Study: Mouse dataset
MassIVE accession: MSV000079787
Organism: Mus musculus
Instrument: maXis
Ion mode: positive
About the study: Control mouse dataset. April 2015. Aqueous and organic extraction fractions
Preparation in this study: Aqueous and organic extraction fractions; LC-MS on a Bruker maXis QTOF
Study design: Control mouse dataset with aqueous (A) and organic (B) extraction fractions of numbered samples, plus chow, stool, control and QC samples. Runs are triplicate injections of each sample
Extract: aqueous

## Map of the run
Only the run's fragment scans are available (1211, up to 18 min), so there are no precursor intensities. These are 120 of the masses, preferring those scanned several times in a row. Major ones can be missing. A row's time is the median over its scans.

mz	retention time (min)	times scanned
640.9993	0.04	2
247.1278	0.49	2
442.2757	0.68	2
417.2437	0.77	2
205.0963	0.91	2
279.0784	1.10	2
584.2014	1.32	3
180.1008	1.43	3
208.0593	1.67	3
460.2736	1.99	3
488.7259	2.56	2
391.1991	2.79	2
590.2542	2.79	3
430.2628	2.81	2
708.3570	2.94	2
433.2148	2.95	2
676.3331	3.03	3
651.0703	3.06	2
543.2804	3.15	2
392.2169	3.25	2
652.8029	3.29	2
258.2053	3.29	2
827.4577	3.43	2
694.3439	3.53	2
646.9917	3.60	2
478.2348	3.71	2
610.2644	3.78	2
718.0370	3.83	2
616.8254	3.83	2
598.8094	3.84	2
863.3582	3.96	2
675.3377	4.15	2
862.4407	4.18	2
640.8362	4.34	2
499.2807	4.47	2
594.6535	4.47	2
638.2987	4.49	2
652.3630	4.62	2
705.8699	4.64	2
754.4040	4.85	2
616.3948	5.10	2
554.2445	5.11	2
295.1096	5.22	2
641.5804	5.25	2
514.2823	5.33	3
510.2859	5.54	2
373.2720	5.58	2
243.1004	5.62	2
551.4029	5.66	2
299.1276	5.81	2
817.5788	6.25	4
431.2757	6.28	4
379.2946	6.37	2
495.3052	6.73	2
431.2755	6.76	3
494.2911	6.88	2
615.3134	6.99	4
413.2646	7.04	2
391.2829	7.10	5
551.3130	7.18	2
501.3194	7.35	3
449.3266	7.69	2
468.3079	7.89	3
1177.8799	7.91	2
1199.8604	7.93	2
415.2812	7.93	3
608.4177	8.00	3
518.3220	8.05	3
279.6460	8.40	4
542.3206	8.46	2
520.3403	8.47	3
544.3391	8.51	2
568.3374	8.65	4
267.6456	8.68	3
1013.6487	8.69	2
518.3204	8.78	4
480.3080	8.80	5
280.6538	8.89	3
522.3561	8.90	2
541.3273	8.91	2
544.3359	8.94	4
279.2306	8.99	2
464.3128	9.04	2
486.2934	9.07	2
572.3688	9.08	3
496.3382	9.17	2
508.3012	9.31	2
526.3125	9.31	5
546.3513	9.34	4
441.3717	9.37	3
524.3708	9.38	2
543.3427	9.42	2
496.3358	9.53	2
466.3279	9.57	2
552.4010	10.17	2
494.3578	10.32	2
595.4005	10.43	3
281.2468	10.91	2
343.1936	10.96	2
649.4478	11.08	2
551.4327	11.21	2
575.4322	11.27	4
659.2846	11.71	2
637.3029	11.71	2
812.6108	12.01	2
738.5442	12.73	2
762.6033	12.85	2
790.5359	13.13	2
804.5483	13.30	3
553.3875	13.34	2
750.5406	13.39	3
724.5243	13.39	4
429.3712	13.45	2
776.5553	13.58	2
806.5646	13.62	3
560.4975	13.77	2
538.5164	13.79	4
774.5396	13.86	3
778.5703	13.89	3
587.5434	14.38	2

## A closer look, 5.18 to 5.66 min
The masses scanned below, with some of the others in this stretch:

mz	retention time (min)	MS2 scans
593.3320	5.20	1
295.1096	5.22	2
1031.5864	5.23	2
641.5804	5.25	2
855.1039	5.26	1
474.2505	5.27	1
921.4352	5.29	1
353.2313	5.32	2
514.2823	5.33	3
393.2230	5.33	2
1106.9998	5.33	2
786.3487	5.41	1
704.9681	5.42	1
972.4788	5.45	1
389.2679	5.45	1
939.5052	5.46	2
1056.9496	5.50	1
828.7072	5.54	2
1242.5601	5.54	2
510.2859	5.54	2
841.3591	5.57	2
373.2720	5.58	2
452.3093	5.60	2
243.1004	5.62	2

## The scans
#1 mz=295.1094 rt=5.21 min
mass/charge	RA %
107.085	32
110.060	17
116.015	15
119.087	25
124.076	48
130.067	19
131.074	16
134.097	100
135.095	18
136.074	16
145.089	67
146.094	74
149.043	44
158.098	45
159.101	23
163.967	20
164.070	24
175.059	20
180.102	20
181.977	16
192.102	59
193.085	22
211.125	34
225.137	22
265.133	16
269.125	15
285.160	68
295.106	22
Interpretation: Ion C14H19N2O3S+, likely [M+H]+ of C14H18N2O3S; structure open. A better scan would help confirm this. Estimated probability 0.91.

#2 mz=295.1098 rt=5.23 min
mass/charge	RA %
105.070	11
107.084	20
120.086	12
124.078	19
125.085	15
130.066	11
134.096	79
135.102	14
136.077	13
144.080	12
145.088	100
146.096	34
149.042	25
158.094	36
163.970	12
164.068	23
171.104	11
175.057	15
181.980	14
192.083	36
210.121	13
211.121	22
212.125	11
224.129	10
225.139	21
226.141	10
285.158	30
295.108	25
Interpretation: Ion C14H19N2O3S+, likely [M+H]+ of C14H18N2O3S; structure open. A better scan would help confirm this. Estimated probability 0.91.

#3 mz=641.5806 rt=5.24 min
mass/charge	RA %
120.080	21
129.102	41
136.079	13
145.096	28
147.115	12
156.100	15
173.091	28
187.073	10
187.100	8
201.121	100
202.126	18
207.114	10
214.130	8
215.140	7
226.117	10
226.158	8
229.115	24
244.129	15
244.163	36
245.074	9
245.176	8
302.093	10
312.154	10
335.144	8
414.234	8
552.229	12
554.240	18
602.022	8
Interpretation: Fragments with one fitting formula: 145.096 C6H13N2O2+, 120.080 C8H10N+. Commonly read as 120.080 (phenylalanine immonium), though other structures fit. No confident formula. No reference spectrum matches.

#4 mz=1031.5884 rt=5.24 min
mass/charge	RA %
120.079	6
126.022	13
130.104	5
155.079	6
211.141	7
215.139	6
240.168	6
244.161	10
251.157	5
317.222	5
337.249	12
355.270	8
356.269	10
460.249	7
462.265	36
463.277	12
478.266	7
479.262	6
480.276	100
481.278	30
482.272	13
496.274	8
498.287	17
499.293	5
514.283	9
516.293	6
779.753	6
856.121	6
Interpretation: Peaks explained: 317.222 C19H29N2O2+, 215.139 C10H19N2O3+, 126.022 C2H8NO3S+, 120.079 C8H10N+. Ion formula C52H91N2O14S2+; adduct and structure open. Estimated probability 1.00. Class: Steroids and steroid derivatives.

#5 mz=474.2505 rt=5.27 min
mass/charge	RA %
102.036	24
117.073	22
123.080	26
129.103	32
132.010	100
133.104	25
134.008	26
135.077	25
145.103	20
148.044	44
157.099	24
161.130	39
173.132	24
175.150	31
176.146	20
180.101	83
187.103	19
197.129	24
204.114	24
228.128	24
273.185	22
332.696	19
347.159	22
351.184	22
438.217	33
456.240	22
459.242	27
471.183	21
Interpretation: Precursor loses H2O to 456.240. Fragments with one fitting formula: 173.132 C13H17+. No confident formula. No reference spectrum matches.

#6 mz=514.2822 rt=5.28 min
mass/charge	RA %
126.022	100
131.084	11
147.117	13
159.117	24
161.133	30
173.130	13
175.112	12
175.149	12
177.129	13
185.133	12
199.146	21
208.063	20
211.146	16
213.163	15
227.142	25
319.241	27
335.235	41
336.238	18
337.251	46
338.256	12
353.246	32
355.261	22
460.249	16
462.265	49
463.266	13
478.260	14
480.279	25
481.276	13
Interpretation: Assigned product ions: 337.251 C24H33O+, 126.022 C2H8NO3S+. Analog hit: taurohyocholic acid | CC(CCC(=O)NCCS(=O)(=O)O)C1CCC2C3C(O)C(O)C4CC(O)CCC4(C)C3CCC12C | [M+H-H2O]+ | delta +15.9949 | +O. That gives C26H44NO7S+. Reads as an extra oxygen (hydroxylated or oxidized form). The scaffold is a hypothesis.

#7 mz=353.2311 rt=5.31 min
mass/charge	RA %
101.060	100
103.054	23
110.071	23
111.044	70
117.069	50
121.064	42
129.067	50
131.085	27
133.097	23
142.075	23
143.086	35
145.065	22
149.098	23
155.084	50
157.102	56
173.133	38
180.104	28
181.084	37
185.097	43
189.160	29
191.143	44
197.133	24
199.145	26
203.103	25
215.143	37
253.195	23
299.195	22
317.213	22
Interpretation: Peaks explained: 191.143 C13H19O+, 185.097 C13H13O+, 121.064 C8H9O+, 117.069 C9H9+, 111.044 C6H7O2+, 101.060 C5H9O2+. Ion formula C20H33O5+; adduct and structure open.

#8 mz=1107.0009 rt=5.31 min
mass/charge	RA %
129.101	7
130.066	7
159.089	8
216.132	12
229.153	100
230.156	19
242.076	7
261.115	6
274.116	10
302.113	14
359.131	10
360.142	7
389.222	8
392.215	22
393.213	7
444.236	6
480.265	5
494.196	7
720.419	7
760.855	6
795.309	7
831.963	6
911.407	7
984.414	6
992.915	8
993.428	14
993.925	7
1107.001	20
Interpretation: Best ion formula, uncertain: C72H132NO6+. Much of the strong signal is not assigned to this ion.

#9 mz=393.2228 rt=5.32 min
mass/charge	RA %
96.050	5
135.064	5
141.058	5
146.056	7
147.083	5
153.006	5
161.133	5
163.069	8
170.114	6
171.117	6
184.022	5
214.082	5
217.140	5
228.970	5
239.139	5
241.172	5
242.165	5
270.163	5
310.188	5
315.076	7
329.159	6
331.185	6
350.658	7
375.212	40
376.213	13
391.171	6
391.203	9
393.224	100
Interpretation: Precursor loses H2O to 375.212. Fragment formulas: 375.212 C20H32NaO5+, 331.185 C18H28NaO4+. Best ion formula, uncertain: C20H34NaO6+.

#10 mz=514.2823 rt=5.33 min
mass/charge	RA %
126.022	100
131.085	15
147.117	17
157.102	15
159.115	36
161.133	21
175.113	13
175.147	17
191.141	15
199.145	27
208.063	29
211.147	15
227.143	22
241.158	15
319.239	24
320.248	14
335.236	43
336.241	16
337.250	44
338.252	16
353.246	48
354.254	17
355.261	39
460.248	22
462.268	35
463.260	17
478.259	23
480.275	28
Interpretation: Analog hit: taurohyocholic acid | CC(CCC(=O)NCCS(=O)(=O)O)C1CCC2C3C(O)C(O)C4CC(O)CCC4(C)C3CCC12C | [M+H-H2O]+ | delta +15.9949 | +O. That gives C26H44NO7S+. Treat the relationship as a lead only.

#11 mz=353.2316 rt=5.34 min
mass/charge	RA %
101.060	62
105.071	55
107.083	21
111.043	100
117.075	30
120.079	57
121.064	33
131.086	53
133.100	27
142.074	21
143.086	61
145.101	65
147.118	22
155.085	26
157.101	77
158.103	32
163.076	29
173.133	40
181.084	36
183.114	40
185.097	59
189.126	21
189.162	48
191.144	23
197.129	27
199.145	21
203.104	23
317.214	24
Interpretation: Fragments: 157.101 C12H13+, 145.101 C11H13+, 111.043 C6H7O2+. Likely PGI2, CCCCCC(O)C=CC1C(O)CC2OC(=CCCCC(=O)O)CC21 (C20H32O5, [M+H]+). Estimated probability 0.77.
Ranked candidates for C20H32O5 [M+H]+:
PGI2, CCCCCC(O)C=CC1C(O)CC2OC(=CCCCC(=O)O)CC21 77%
not listed 23%

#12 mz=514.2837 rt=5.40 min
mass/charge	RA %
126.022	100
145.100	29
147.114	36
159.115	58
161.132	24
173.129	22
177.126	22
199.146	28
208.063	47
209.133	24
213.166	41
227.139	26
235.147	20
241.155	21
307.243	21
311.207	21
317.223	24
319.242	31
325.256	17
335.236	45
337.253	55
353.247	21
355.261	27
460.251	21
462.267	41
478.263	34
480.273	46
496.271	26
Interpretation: Assigned ions: 478.263 C26H40NO5S+, 335.236 C24H31O+, 213.166 C13H25S+, 208.063 C7H14NO4S+, 159.115 C12H15+, 126.022 C2H8NO3S+. Best ion formula, uncertain: C26H44NO7S+. Estimated probability 0.72.

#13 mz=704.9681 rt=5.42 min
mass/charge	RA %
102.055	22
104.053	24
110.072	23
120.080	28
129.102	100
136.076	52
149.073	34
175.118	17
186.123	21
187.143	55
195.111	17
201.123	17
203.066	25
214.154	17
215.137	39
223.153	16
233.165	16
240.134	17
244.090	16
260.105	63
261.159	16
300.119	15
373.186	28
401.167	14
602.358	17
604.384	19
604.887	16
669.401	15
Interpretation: Fragments with one fitting formula: 136.076 C8H10NO+, 120.080 C8H10N+, 102.055 C4H8NO2+. Commonly read as 136.076 (tyrosine immonium), 120.080 (phenylalanine immonium), though other structures fit. No confident formula. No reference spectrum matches.

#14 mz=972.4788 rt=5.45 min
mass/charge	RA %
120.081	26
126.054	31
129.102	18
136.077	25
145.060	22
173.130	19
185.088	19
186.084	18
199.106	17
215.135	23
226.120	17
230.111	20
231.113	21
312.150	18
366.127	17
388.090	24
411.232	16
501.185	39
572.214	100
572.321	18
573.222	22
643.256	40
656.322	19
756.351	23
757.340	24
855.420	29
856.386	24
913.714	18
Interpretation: Fragments with one fitting formula: 145.060 C5H9N2O3+, 120.081 C8H10N+. Commonly read as 120.081 (phenylalanine immonium), though other structures fit. No confident formula. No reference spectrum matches.

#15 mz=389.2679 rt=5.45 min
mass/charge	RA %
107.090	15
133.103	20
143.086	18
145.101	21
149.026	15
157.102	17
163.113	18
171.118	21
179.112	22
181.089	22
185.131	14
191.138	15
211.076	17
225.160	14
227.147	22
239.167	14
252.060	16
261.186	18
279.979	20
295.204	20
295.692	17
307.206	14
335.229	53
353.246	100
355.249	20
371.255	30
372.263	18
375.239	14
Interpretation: Precursor loses 2 H2O to 353.246. Peaks explained: 371.255 C24H35O3+, 353.246 C24H33O2+, 295.204 C21H27O+, 145.101 C11H13+. Ion formula C24H37O4+; adduct and structure open. Much of the strong signal is not assigned to this ion.

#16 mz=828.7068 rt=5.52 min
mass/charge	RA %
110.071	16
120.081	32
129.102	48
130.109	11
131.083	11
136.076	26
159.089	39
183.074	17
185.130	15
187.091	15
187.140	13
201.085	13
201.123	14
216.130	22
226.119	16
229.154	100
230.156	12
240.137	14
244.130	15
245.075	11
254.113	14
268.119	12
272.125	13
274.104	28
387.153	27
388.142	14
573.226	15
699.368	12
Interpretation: Best ion formula, uncertain: C52H94NO6+. Much of the strong signal is not assigned to this ion.

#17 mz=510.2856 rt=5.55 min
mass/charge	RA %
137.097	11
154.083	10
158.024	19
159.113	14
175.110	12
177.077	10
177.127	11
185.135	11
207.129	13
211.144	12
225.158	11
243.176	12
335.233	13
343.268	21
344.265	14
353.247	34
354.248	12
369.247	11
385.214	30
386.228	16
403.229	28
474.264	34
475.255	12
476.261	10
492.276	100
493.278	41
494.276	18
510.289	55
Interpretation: Precursor loses H2O to 492.276, 2 H2O to 474.264. No confident formula. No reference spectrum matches.

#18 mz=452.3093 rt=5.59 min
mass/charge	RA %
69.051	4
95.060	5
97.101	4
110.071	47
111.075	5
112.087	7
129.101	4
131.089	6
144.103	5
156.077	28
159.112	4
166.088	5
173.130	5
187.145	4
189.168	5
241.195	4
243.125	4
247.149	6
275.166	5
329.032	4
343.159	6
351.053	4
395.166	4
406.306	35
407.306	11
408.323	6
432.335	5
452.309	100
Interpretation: Precursor loses CH2O2 to 406.306. Fragment formulas: 408.323 C23H42N3O3+, 406.306 C23H40N3O3+, 247.149 C19H19+, 156.077 C6H10N3O2+, 112.087 C5H10N3+, 110.071 C5H8N3+. Best ion formula, uncertain: C24H42N3O5+. Estimated probability 0.54.

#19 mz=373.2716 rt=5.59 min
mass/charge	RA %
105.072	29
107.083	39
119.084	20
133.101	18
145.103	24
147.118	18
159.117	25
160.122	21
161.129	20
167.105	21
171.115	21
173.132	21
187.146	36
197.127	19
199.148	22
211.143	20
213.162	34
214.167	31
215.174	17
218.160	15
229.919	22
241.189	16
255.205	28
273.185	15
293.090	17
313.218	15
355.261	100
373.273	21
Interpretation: Precursor loses H2O to 355.261. Assigned product ions: 355.261 C24H35O2+, 213.162 C16H21+, 199.148 C15H19+, 159.117 C12H15+. Ion formula C24H37O3+; adduct and structure open. Much of the strong signal is not assigned to this ion.

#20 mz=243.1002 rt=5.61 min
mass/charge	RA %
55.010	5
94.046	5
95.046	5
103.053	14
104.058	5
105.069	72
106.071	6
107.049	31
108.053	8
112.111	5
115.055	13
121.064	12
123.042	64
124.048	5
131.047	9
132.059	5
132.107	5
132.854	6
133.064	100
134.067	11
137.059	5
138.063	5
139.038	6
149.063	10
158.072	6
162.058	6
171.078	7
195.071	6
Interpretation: Peaks explained: 133.064 C9H9O+, 105.069 C8H9+. Tentatively Equol, Oc1ccc(C2COc3cc(O)ccc3C2)cc1 (C15H14O3, [M+H]+). Estimated probability 0.60. Class: Isoflavonoids.
Ranked candidates for C15H14O3 [M+H]+:
Equol, Oc1ccc(C2COc3cc(O)ccc3C2)cc1 60%
3-(3-hydroxyphenyl)-3,4-dihydro-2H-1-benzopyran-7-ol, Oc1cccc(C2COc3cc(O)ccc3C2)c1 4%
not listed 36%

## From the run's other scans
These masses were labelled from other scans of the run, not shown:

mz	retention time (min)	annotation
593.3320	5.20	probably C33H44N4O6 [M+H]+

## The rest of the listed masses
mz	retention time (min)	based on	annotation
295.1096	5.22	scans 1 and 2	probably C14H18N2O3S [M+H]+
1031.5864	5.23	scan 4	C52H91N2O14S2+
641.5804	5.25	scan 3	unknown
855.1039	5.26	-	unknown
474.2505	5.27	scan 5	unknown
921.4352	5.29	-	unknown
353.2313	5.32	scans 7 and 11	likely PGI2, C20H32O5 [M+H]+
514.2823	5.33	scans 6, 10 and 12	C26H44NO7S+
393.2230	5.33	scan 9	tentatively C20H34NaO6+
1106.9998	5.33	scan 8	tentatively C72H132NO6+ (the spectrum may be mixed)
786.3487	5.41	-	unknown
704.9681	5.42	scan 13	unknown
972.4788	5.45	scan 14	unknown
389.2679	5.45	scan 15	probably C24H37O4+ (the spectrum may be mixed)
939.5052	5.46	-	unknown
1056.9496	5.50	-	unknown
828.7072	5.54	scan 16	tentatively C52H94NO6+ (the spectrum may be mixed)
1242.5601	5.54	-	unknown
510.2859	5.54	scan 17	unknown
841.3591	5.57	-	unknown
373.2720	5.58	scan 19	probably C24H37O3+ (the spectrum may be mixed)
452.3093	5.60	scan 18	tentatively C24H42N3O5+
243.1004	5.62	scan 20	tentatively Equol, C15H14O3 [M+H]+